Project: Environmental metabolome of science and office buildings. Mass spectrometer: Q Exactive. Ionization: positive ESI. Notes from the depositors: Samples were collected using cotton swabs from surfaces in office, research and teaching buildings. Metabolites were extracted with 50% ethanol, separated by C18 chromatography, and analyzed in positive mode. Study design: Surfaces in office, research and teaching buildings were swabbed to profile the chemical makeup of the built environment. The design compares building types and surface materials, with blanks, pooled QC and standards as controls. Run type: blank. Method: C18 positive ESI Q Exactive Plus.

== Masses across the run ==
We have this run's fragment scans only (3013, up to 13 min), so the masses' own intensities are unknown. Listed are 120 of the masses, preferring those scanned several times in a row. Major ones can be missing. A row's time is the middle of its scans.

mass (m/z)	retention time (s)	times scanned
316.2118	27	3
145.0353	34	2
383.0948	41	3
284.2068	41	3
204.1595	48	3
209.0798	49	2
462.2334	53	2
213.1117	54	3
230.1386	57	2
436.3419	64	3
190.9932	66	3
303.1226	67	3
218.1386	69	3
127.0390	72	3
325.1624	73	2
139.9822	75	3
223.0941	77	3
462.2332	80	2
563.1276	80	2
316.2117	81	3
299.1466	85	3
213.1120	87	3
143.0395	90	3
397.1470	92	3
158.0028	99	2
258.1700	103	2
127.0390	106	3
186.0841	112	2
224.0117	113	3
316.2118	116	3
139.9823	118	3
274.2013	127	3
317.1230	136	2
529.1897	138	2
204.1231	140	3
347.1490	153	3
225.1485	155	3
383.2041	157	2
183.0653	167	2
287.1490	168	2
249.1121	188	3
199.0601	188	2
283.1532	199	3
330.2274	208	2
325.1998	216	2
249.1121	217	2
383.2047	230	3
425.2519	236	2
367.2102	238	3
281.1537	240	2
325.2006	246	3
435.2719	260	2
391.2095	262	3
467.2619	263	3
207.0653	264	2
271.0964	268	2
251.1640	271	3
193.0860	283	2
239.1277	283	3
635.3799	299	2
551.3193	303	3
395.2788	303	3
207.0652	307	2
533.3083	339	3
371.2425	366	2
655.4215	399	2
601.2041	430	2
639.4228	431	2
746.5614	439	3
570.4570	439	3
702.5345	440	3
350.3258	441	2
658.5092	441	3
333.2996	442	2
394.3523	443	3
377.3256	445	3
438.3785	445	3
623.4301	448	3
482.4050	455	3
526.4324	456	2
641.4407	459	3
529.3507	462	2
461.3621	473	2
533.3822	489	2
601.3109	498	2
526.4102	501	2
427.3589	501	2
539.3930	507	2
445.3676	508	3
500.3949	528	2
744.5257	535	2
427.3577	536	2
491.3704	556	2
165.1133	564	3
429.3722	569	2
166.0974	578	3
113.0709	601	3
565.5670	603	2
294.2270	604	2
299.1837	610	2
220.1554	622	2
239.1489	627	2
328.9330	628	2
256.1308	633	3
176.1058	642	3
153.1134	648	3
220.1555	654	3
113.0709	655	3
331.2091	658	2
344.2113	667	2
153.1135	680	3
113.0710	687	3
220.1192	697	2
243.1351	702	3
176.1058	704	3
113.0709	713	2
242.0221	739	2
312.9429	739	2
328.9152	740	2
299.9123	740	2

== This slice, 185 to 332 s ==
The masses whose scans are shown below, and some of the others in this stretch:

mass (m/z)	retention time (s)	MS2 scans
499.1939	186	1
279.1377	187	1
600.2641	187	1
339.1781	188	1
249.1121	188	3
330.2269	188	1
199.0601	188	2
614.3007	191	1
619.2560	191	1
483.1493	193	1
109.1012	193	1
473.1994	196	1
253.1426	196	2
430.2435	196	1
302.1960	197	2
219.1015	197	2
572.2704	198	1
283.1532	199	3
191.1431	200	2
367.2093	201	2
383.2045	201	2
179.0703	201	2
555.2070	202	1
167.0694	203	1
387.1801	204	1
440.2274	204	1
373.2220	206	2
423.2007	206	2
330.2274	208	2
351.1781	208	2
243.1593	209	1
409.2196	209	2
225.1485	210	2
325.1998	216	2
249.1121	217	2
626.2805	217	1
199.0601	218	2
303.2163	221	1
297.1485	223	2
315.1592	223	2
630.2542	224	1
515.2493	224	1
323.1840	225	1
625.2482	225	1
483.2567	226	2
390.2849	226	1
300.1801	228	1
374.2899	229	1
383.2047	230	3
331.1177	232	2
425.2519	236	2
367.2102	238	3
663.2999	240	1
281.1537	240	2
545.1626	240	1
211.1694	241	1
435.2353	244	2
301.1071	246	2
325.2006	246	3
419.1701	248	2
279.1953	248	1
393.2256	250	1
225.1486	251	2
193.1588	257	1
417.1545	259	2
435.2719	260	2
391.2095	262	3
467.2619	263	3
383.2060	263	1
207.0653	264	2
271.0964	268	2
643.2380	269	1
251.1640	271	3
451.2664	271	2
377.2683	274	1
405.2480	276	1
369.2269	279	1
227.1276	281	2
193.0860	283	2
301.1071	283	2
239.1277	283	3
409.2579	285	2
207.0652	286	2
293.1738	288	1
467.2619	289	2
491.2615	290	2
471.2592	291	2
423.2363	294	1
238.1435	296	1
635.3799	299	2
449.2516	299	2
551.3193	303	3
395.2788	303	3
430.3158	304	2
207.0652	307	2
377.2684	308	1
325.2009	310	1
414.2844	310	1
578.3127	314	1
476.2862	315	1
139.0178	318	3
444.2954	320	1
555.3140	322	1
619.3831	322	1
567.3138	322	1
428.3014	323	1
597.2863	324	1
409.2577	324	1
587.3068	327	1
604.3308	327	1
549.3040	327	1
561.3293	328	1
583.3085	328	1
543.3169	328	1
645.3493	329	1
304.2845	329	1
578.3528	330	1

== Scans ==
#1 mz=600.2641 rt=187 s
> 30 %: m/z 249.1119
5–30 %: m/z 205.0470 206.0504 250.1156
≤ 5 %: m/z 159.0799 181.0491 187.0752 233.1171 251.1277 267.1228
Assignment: Level 3: C28H38O13 | [M+NH4]+ | Lyoniresinol 9'-glucoside or isomer | Oc1c(OC)cc2c(c1OC)C(c1cc(OC)c(O)c(OC)c1)C(COC1OC(CO)C(O)C(O)C1O)C(CO)C2 Alternative with the same formula: COc1cc(C2c3cc(OC)c(OC4OC(CO)C(O)C(O)C4O)c(OC)c3CC(CO)C2CO)cc(OC)c1O.
Peaks: 159.0799 C11H11O+; 187.0752 C12H11O2+; 233.1171 C14H17O3+; 249.1119 C14H17O4+; 251.1277 C14H19O4+; 267.1228 C14H19O5+

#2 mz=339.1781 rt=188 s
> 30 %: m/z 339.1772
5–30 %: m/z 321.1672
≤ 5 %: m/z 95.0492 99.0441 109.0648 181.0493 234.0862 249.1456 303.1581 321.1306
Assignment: C16H28NaO6+; most likely C16H28O6 as [M+Na]+. No structure assigned.
Ranked candidates for C16H28O6 [M+Na]+: CCCC(O)CC1CC(O)C=CC(O)C(O)C(C)(C)C(=O)O1, p=10%; other, p=90%
Peaks: 95.0492 C6H7O+; 99.0441 C5H7O2+; 109.0648 C7H9O+; 181.0493 C9H9O4+; 249.1456 C13H22NaO3+ loss of C3H6O3; 321.1672 C16H26NaO5+ loss of H2O; 339.1772 C16H28NaO6+ (precursor)

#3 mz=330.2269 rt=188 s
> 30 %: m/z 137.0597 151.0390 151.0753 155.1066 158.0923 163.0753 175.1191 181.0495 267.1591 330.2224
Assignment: Ion formula probably C17H32NO5+.
Peaks: 137.0597 C8H9O2+; 151.0390 C8H7O3+; 151.0753 C9H11O2+; 155.1066 C9H15O2+; 163.0753 C10H11O2+; 181.0495 C9H9O4+; 267.1591 C15H23O4+

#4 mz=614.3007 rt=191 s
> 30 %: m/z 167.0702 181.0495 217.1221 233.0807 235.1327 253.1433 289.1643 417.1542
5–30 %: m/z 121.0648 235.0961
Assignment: Tentatively CC(CC=CCC(C)C(CC(=O)O)OC1OC(COC2OC(C)C(O)C(O)C2O)C(O)C(O)C1O)C(O)CC(=O)O or a related isomer (C26H44O15, [M+NH4]+).
Ranked candidates for C26H44O15 [M+NH4]+: CC(CC=CCC(C)C(CC(=O)O)OC1OC(COC2OC(C)C(O)C(O)C2O)C(O)C(O)C1O)C(O)CC(=O)O, p=12%; other, p=88%
Peaks: 121.0648 C8H9O+; 167.0702 C9H11O3+; 181.0495 C9H9O4+; 217.1221 C14H17O2+; 233.0807 C13H13O4+; 235.0961 C13H15O4+; 235.1327 C14H19O3+; 253.1433 C14H21O4+; 289.1643 C14H25O6+

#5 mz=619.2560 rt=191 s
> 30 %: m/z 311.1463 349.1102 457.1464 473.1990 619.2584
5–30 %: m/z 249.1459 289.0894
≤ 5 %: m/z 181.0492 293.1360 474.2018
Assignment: Elutes with scan 4, and together they fit one molecule, C26H44O15, as [M+NH4]+ there and [M+Na]+ here. That would make the ion C26H44NaO15+.
Peaks: 181.0492 C9H9O4+; 249.1459 C13H22NaO3+; 289.0894 C10H18NaO8+; 293.1360 C14H22NaO5+; 311.1463 C14H24NaO6+; 349.1102 C12H22NaO10+; 473.1990 C20H34NaO11+; 619.2584 C26H44NaO15+ (precursor)

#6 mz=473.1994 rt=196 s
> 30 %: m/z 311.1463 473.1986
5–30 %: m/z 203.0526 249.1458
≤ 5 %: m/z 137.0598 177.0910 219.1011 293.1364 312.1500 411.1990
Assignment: C20H34NaO11+; most likely C20H34O11 as [M+Na]+. No structure assigned.
Ranked candidates for C20H34O11 [M+Na]+: CC(CC=CCC(C)C(CC(=O)O)OC1OC(CO)C(O)C(O)C1O)C(O)CC(=O)O, p=10%; other, p=90%
Peaks: 137.0598 C8H9O2+; 177.0910 C11H13O2+; 203.0526 C6H12NaO6+; 219.1011 C13H15O3+; 249.1458 C13H22NaO3+; 293.1364 C14H22NaO5+; 311.1463 C14H24NaO6+; 411.1990 C19H32NaO8+ loss of CH2O3; 473.1986 C20H34NaO11+ (precursor)

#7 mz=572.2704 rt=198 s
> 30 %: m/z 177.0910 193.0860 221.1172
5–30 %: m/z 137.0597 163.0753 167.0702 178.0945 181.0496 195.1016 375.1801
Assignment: C27H42NO12+; most likely C27H38O12 as [M+NH4]+. No structure assigned.
Peaks: 137.0597 C8H9O2+; 163.0753 C10H11O2+; 167.0702 C9H11O3+; 177.0910 C11H13O2+; 181.0496 C9H9O4+; 193.0860 C11H13O3+; 195.1016 C11H15O3+; 221.1172 C13H17O3+; 375.1801 C21H27O6+

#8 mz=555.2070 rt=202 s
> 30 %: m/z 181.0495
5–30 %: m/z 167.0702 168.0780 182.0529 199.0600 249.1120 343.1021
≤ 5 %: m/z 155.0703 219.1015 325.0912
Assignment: C26H35O13+; most likely C26H34O13 as [M+H]+. No structure assigned. Class: Tannins.
Ranked candidates for C26H34O13 [M+H]+: COc1cc(C(=O)OCC2OC(Oc3c(OC)cc(CCCO)cc3OC)C(O)C(O)C2O)cc(OC)c1O (in silico), p=13%; other, p=87%
Peaks: 167.0702 C9H11O3+; 168.0780 C9H12O3+•; 181.0495 C9H9O4+; 199.0600 C9H11O5+; 249.1120 C14H17O4+; 325.0912 C15H17O8+; 343.1021 C15H19O9+

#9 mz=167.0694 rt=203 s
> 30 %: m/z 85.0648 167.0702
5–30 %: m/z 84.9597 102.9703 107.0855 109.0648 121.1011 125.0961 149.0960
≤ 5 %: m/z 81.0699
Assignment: C9H11O3+; most likely C9H10O3 as [M+H]+. No structure assigned.
Peaks: 81.0699 C6H9+ loss of C3H2O3; 85.0648 C5H9O+ loss of C4H2O2; 109.0648 C7H9O+ loss of C2H2O2; 167.0702 C9H11O3+ (precursor)

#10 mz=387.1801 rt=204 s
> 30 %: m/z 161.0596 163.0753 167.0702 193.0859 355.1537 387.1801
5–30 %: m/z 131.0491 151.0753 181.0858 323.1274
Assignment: Ion formula C22H27O6+; adduct and structure open.
Ranked candidates for C22H28O7 [M+H-H2O]+: COCC=Cc1ccc(OC(CO)Cc2cc(OC)c(O)c(OC)c2)c(OC)c1 (in silico), p=12%; COCC=Cc1ccc(OC(COC)C(O)c2ccc(O)c(OC)c2)c(OC)c1, p=8%; other, p=80%
Peaks: 131.0491 C9H7O+; 151.0753 C9H11O2+; 161.0596 C10H9O2+; 163.0753 C10H11O2+; 167.0702 C9H11O3+; 181.0858 C10H13O3+; 193.0859 C11H13O3+; 323.1274 C20H19O4+; 355.1537 C21H23O5+ loss of CH4O; 387.1801 C22H27O6+ (precursor)

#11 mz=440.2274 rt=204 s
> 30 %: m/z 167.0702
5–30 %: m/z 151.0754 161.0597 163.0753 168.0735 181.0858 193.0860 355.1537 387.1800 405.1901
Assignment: [M+NH4]+ of C22H30O8; best candidate, uncertain: 5,5'-Dimethoxysecoisolariciresinol, COc1cc(CC(CO)C(CO)Cc2cc(OC)c(O)c(OC)c2)cc(OC)c1O. Class: Dibenzylbutane lignans.
Ranked candidates for C22H30O8 [M+NH4]+: 5,5'-Dimethoxysecoisolariciresinol, COc1cc(CC(CO)C(CO)Cc2cc(OC)c(O)c(OC)c2)cc(OC)c1O, p=53%; other, p=47%
Peaks: 151.0754 C9H11O2+; 161.0597 C10H9O2+; 163.0753 C10H11O2+; 167.0702 C9H11O3+; 181.0858 C10H13O3+; 193.0860 C11H13O3+; 355.1537 C21H23O5+; 387.1800 C22H27O6+ loss of 2 H2O + NH3; 405.1901 C22H29O7+ loss of H2O + NH3

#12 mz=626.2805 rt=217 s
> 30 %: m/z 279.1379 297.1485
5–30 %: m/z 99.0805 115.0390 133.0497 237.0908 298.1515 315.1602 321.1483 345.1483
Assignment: C30H44NO13+; most likely C30H40O13 as [M+NH4]+. No structure assigned. Class: Lignan glycosides.
Peaks: 99.0805 C6H11O+; 115.0390 C5H7O3+; 133.0497 C5H9O4+; 237.0908 C16H13O2+; 279.1379 C19H19O2+; 297.1485 C19H21O3+; 321.1483 C21H21O3+

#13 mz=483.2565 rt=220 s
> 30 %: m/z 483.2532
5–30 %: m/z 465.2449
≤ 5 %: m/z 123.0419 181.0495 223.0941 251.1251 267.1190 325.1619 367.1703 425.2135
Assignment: Mass differences fit H2O to 465.2449. Formula: undetermined. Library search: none.

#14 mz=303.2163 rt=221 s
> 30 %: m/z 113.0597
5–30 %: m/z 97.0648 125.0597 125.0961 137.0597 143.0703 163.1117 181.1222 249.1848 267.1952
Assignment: C16H31O5+; most likely C16H30O5 as [M+H]+. No structure assigned.
Peaks: 97.0648 C6H9O+; 113.0597 C6H9O2+; 125.0597 C7H9O2+; 137.0597 C8H9O2+; 143.0703 C7H11O3+; 163.1117 C11H15O+; 249.1848 C16H25O2+ loss of 3 H2O; 267.1952 C16H27O3+ loss of 2 H2O

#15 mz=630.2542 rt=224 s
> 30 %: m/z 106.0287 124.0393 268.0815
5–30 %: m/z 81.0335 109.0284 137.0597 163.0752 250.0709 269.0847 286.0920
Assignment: Ion formula C32H40NO12+; adduct and structure open.
Peaks: 81.0335 C5H5O+; 106.0287 C6H4NO+; 109.0284 C6H5O2+; 124.0393 C6H6NO2+; 137.0597 C8H9O2+; 163.0752 C10H11O2+; 250.0709 C12H12NO5+; 268.0815 C12H14NO6+; 286.0920 C12H16NO7+

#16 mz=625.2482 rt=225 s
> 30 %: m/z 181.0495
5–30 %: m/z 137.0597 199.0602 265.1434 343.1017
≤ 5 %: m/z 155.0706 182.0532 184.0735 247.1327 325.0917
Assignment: C30H41O14+; most likely C30H40O14 as [M+H]+. No structure assigned.
Ranked candidates for C30H40O14 [M+H]+: COc1cc(C(=O)OCC2OC(OC3CC4(C)COC(C)(C3)C4(O)C=CC(C)=CC(=O)O)C(O)C(O)C2O)cc(OC)c1O, p=22%; other, p=78%
Peaks: 137.0597 C8H9O2+; 181.0495 C9H9O4+; 199.0602 C9H11O5+; 265.1434 C15H21O4+; 343.1017 C15H19O9+

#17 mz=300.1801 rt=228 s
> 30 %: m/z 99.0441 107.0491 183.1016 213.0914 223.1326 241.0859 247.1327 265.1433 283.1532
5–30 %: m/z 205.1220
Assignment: C15H26NO5+; most likely C15H22O5 as [M+NH4]+. No structure assigned.
Peaks: 99.0441 C5H7O2+; 107.0491 C7H7O+; 183.1016 C10H15O3+; 205.1220 C13H17O2+; 223.1326 C13H19O3+ loss of C2H7NO2; 247.1327 C15H19O3+ loss of 2 H2O + NH3; 265.1433 C15H21O4+ loss of H2O + NH3; 283.1532 C15H23O5+ loss of NH3

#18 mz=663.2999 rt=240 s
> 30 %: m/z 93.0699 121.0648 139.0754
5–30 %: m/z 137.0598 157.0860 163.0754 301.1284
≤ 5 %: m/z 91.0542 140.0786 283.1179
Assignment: Ion formula C34H47O13+; adduct and structure open.
Peaks: 91.0542 C7H7+; 93.0699 C7H9+; 121.0648 C8H9O+; 137.0598 C8H9O2+; 139.0754 C8H11O2+; 157.0860 C8H13O3+; 163.0754 C10H11O2+; 283.1179 C14H19O6+; 301.1284 C14H21O7+

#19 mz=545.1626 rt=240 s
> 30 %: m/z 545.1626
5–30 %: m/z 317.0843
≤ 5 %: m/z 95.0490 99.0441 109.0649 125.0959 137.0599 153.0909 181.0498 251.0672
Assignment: C25H30NaO12+; most likely C25H30O12 as [M+Na]+. No structure assigned.
Peaks: 95.0490 C6H7O+; 99.0441 C5H7O2+; 109.0649 C7H9O+; 137.0599 C8H9O2+; 153.0909 C9H13O2+; 181.0498 C9H9O4+; 251.0672 C14H12NaO3+; 317.0843 C11H18NaO9+; 545.1626 C25H30NaO12+ (precursor)

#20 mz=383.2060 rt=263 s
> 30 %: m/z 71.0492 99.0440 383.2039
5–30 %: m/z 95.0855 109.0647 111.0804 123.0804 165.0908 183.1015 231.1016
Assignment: Ion formula probably C20H31O7+. This ion alone may not settle the call.
Peaks: 71.0492 C4H7O+; 95.0855 C7H11+; 99.0440 C5H7O2+; 109.0647 C7H9O+; 111.0804 C7H11O+; 123.0804 C8H11O+; 165.0908 C10H13O2+; 183.1015 C10H15O3+; 383.2039 C20H31O7+ (precursor)

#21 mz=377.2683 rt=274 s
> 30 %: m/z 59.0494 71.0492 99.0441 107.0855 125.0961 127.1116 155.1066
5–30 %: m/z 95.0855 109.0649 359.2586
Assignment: Ion formula C23H37O4+; adduct and structure open.
Peaks: 59.0494 C3H7O+; 71.0492 C4H7O+; 95.0855 C7H11+; 99.0441 C5H7O2+; 107.0855 C8H11+; 109.0649 C7H9O+; 127.1116 C8H15O+; 155.1066 C9H15O2+; 359.2586 C23H35O3+ loss of H2O

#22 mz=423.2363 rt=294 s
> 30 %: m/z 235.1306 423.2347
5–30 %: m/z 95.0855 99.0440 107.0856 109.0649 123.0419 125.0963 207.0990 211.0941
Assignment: C21H36NaO7+; most likely C21H36O7 as [M+Na]+. No structure assigned.
Peaks: 95.0855 C7H11+; 99.0440 C5H7O2+; 107.0856 C8H11+; 109.0649 C7H9O+; 123.0419 C5H8NaO2+; 207.0990 C10H16NaO3+; 211.0941 C9H16NaO4+; 235.1306 C12H20NaO3+; 423.2347 C21H36NaO7+ (precursor)

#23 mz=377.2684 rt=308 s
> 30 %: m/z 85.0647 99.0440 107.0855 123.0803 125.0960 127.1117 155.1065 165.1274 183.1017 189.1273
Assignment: Precursor ion composition C23H37O4+; no structure assigned.
Peaks: 85.0647 C5H9O+; 99.0440 C5H7O2+; 107.0855 C8H11+; 123.0803 C8H11O+; 127.1117 C8H15O+; 155.1065 C9H15O2+; 165.1274 C11H17O+; 183.1017 C10H15O3+; 189.1273 C13H17O+

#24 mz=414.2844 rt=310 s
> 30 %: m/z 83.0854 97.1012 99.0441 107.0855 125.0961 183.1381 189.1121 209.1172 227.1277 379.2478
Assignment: C22H40NO6+; most likely C22H36O6 as [M+NH4]+. No structure assigned.
Peaks: 83.0854 C6H11+; 97.1012 C7H13+; 99.0441 C5H7O2+; 107.0855 C8H11+; 183.1381 C11H19O2+; 189.1121 C9H17O4+; 209.1172 C12H17O3+; 227.1277 C12H19O4+; 379.2478 C22H35O5+ loss of H2O + NH3

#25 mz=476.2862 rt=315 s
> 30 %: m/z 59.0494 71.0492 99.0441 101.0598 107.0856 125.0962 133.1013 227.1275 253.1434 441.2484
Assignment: C23H42NO9+; most likely C23H38O9 as [M+NH4]+. No structure assigned.
Peaks: 59.0494 C3H7O+; 71.0492 C4H7O+; 99.0441 C5H7O2+; 101.0598 C5H9O2+; 107.0856 C8H11+; 133.1013 C10H13+; 227.1275 C12H19O4+; 253.1434 C14H21O4+; 441.2484 C23H37O8+ loss of H2O + NH3

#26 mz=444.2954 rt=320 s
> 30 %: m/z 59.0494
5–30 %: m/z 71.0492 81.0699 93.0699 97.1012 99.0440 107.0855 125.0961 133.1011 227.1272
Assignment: Ion formula C23H42NO7+; adduct and structure open.
Peaks: 59.0494 C3H7O+; 71.0492 C4H7O+; 81.0699 C6H9+; 93.0699 C7H9+; 97.1012 C7H13+; 99.0440 C5H7O2+; 107.0855 C8H11+; 133.1011 C10H13+; 227.1272 C12H19O4+

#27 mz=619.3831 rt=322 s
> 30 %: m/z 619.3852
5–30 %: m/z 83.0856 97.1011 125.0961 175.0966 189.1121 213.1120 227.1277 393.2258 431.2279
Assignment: C33H56NaO9+; most likely C33H56O9 as [M+Na]+. No structure assigned.
Peaks: 83.0856 C6H11+; 97.1011 C7H13+; 175.0966 C8H15O4+; 189.1121 C9H17O4+; 213.1120 C11H17O4+; 227.1277 C12H19O4+; 431.2279 C21H35O9+; 619.3852 C33H56NaO9+ (precursor)

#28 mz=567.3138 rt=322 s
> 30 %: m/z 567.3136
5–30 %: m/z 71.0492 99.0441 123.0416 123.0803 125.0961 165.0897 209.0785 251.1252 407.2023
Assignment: Low-mass fragments fit 123.0803 C8H11O+, 99.0441 C5H7O2+, 71.0492 C4H7O+. Formula: undetermined. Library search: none.

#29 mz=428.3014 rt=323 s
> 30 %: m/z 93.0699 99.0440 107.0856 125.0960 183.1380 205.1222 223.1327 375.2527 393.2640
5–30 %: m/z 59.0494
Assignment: C23H42NO6+; most likely C23H38O6 as [M+NH4]+. No structure assigned.
Peaks: 59.0494 C3H7O+; 93.0699 C7H9+; 99.0440 C5H7O2+; 107.0856 C8H11+; 183.1380 C11H19O2+; 205.1222 C13H17O2+; 223.1327 C13H19O3+; 375.2527 C23H35O4+ loss of 2 H2O + NH3; 393.2640 C23H37O5+ loss of H2O + NH3

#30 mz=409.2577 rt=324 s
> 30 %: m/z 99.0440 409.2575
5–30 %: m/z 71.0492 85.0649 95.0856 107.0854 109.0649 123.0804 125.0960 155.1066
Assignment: Ion formula probably C23H37O6+. This ion alone may not settle the call.
Peaks: 71.0492 C4H7O+; 85.0649 C5H9O+; 95.0856 C7H11+; 99.0440 C5H7O2+; 107.0854 C8H11+; 109.0649 C7H9O+; 123.0804 C8H11O+; 155.1066 C9H15O2+; 409.2575 C23H37O6+ (precursor)

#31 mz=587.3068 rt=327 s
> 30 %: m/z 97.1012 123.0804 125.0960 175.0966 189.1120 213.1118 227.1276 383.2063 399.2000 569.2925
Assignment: C29H47O12+; most likely C29H46O12 as [M+H]+. No structure assigned.
Peaks: 97.1012 C7H13+; 123.0804 C8H11O+; 175.0966 C8H15O4+; 189.1120 C9H17O4+; 213.1118 C11H17O4+; 227.1276 C12H19O4+; 383.2063 C20H31O7+; 399.2000 C20H31O8+

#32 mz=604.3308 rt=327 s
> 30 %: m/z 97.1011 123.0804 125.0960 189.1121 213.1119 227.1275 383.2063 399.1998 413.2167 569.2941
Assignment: Mass differences fit H2O + NH3 to 569.2941. Low-mass fragments fit 123.0804 C8H11O+, 97.1011 C7H13+. Ranked ion formulas (unconfirmed): C29H50NO12+, score 0.22. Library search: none.

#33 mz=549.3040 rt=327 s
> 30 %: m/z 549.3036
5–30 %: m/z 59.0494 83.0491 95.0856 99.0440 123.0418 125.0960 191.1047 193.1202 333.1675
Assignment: Low-mass fragments fit 99.0440 C5H7O2+, 95.0856 C7H11+, 83.0491 C5H7O+, 59.0494 C3H7O+. Ranked ion formulas (unconfirmed): C28H46NaO9+, score 0.09. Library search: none.

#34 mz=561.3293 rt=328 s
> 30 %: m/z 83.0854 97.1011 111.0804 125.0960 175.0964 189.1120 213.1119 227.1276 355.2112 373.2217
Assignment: Ion formula probably C28H49O11+.
Peaks: 83.0854 C6H11+; 97.1011 C7H13+; 111.0804 C7H11O+; 175.0964 C8H15O4+; 189.1120 C9H17O4+; 213.1119 C11H17O4+; 227.1276 C12H19O4+; 355.2112 C19H31O6+; 373.2217 C19H33O7+

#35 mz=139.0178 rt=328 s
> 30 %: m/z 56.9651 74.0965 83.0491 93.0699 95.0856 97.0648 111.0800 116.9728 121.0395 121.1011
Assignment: Formula: undetermined. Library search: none.

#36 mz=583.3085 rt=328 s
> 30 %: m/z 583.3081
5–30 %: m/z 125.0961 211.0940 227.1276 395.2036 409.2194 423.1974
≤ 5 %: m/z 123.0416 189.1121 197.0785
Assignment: Ion formula probably C28H48NaO11+.
Peaks: 123.0416 C5H8NaO2+; 189.1121 C9H17O4+; 197.0785 C8H14NaO4+; 211.0940 C9H16NaO4+; 227.1276 C12H19O4+; 395.2036 C19H32NaO7+; 409.2194 C20H34NaO7+; 423.1974 C20H32NaO8+; 583.3081 C28H48NaO11+ (precursor)

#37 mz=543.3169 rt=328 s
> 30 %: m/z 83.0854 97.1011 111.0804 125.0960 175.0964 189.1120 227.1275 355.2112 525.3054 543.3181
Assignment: Ion formula probably C28H47O10+. A better scan would help confirm this.
Peaks: 83.0854 C6H11+; 97.1011 C7H13+; 111.0804 C7H11O+; 175.0964 C8H15O4+; 189.1120 C9H17O4+; 227.1275 C12H19O4+; 355.2112 C19H31O6+; 525.3054 C28H45O9+ loss of H2O; 543.3181 C28H47O10+ (precursor)

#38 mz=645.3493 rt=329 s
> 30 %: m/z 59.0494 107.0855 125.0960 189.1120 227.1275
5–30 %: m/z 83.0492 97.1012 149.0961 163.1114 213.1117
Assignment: Ion formula probably C32H53O13+. This ion alone may not settle the call.
Peaks: 59.0494 C3H7O+; 83.0492 C5H7O+; 97.1012 C7H13+; 107.0855 C8H11+; 149.0961 C10H13O+; 163.1114 C11H15O+; 189.1120 C9H17O4+; 213.1117 C11H17O4+; 227.1275 C12H19O4+

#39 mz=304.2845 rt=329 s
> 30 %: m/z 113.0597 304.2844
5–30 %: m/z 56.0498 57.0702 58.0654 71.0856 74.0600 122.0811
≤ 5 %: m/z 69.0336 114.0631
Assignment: Ion formula probably C17H38NO3+.
Peaks: 56.0498 C3H6N+; 57.0702 C4H9+; 58.0654 C3H8N+; 71.0856 C5H11+; 74.0600 C3H8NO+; 113.0597 C6H9O2+; 122.0811 C4H12NO3+; 304.2844 C17H38NO3+ (precursor)

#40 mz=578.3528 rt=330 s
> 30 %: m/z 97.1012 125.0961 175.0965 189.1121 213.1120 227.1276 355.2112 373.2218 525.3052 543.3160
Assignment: Ion formula probably C28H52NO11+.
Peaks: 97.1012 C7H13+; 175.0965 C8H15O4+; 189.1121 C9H17O4+; 213.1120 C11H17O4+; 227.1276 C12H19O4+; 355.2112 C19H31O6+; 373.2218 C19H33O7+; 525.3052 C28H45O9+ loss of 2 H2O + NH3; 543.3160 C28H47O10+ loss of H2O + NH3

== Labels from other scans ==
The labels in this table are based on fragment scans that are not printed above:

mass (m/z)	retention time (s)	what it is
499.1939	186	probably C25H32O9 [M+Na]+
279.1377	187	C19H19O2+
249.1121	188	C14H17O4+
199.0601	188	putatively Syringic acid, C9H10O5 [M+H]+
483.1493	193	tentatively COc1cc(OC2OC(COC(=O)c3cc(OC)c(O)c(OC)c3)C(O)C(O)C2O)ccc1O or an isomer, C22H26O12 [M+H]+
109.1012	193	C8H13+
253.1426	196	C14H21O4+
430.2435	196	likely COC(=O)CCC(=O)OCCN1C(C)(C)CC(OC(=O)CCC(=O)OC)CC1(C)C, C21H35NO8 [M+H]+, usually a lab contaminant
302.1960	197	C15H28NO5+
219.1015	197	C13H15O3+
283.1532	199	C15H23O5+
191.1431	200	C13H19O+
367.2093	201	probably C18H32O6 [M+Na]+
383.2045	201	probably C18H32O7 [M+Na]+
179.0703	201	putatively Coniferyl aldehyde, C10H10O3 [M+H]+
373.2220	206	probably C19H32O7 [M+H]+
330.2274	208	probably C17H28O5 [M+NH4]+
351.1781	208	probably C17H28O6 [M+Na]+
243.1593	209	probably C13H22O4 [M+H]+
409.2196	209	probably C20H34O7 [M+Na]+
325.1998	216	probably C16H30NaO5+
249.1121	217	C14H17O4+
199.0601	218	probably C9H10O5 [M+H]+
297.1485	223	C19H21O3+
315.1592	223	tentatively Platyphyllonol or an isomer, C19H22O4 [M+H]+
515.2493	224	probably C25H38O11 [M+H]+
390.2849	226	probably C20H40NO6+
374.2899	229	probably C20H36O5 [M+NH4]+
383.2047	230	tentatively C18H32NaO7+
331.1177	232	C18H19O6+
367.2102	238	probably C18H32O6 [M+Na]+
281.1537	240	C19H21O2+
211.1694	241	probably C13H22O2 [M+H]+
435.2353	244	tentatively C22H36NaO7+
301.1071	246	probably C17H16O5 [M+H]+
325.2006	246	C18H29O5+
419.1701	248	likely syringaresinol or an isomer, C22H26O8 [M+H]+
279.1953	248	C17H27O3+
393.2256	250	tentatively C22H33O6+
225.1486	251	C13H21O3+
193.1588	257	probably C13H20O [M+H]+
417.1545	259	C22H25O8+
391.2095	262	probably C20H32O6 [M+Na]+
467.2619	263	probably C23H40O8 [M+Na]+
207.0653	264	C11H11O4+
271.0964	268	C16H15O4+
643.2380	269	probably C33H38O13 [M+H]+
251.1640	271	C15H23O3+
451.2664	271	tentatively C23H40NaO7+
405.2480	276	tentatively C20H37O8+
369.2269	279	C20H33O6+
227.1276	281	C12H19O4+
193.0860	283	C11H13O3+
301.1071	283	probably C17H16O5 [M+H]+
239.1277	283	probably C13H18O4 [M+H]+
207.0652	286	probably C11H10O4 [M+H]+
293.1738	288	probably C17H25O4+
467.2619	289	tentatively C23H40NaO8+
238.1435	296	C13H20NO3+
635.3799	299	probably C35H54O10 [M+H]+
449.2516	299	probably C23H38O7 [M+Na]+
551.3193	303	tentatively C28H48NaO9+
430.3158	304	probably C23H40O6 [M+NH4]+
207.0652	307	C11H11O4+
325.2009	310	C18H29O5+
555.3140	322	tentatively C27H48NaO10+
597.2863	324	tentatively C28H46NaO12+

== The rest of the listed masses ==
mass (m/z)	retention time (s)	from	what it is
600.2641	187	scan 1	tentatively Lyoniresinol 9'-glucoside or an isomer, C28H38O13 [M+NH4]+
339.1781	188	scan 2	probably C16H28O6 [M+Na]+
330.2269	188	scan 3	tentatively C17H32NO5+
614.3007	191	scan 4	tentatively CC(CC=CCC(C)C(CC(=O)O)OC1OC(COC2OC(C)C(O)C(O)C2O)C(O)C(O)C1O)C(O)CC(=O)O or an isomer, C26H44O15 [M+NH4]+
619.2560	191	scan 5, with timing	probably [M+Na]+ of the molecule that gives 614.3007 (C26H44O15)
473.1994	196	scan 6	probably C20H34O11 [M+Na]+
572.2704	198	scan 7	probably C27H38O12 [M+NH4]+
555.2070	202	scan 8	probably C26H34O13 [M+H]+
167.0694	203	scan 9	probably C9H10O3 [M+H]+
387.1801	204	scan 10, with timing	probably [M+H-2H2O]+ of the molecule that gives 440.2274 (tentatively 5,5'-Dimethoxysecoisolariciresinol)
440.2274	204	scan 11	tentatively 5,5'-Dimethoxysecoisolariciresinol, C22H30O8 [M+NH4]+
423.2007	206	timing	probably [M+H]+ of the molecule that gives 440.2274 (tentatively 5,5'-Dimethoxysecoisolariciresinol)
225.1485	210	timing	probably [M+H-H2O]+ of the molecule that gives 243.1593 (C13H22O4)
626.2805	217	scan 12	probably C30H40O13 [M+NH4]+
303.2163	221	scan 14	probably C16H30O5 [M+H]+
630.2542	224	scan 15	C32H40NO12+
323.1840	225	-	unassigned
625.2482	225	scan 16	probably C30H40O14 [M+H]+
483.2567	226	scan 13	unassigned
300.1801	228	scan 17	probably C15H22O5 [M+NH4]+
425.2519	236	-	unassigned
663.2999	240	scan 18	C34H47O13+
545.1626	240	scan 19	probably C25H30O12 [M+Na]+
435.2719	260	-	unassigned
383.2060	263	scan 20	tentatively C20H31O7+
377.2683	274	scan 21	C23H37O4+
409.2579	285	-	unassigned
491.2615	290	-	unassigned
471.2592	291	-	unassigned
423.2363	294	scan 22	probably C21H36O7 [M+Na]+
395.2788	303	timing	probably [M+H-H2O]+ of the molecule that gives 430.3158 (C23H40O6)
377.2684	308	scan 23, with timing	probably [M+H-2H2O]+ of the molecule that gives 430.3158 (C23H40O6)
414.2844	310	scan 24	probably C22H36O6 [M+NH4]+
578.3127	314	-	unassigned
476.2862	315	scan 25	probably C23H38O9 [M+NH4]+
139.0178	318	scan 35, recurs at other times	unassigned (perhaps background, or a peak's tail)
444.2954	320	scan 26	C23H42NO7+
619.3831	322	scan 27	probably C33H56O9 [M+Na]+
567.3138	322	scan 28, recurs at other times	unassigned (perhaps background, or a peak's tail)
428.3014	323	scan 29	probably C23H38O6 [M+NH4]+
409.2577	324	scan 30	tentatively C23H37O6+
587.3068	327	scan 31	probably C29H46O12 [M+H]+
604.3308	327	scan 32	unassigned
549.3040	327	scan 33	unassigned
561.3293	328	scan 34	tentatively C28H49O11+
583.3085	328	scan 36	tentatively C28H48NaO11+
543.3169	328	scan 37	tentatively C28H47O10+
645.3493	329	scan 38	tentatively C32H53O13+
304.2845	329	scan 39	tentatively C17H38NO3+
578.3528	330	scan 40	tentatively C28H52NO11+

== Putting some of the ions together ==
- At 191 s, 2 masses probably come from one molecule, tentatively CC(CC=CCC(C)C(CC(=O)O)OC1OC(COC2OC(C)C(O)C(O)C2O)C(O)C(O)C1O)C(O)CC(=O)O or an isomer (C26H44O15): 614.3007 [M+NH4]+ and 619.2560 [M+Na]+.
- At 204 s, 3 masses probably come from one molecule, tentatively 5,5'-Dimethoxysecoisolariciresinol (C22H30O8): 440.2274 [M+NH4]+, 423.2007 [M+H]+ and 387.1801 [M+H-2H2O]+.
- At 209 s, 2 masses probably come from one molecule, C13H22O4: 243.1593 [M+H]+ and 225.1485 [M+H-H2O]+.
- At 304 s, 3 masses probably come from one molecule, C23H40O6: 430.3158 [M+NH4]+, 395.2788 [M+H-H2O]+ and 377.2684 [M+H-2H2O]+.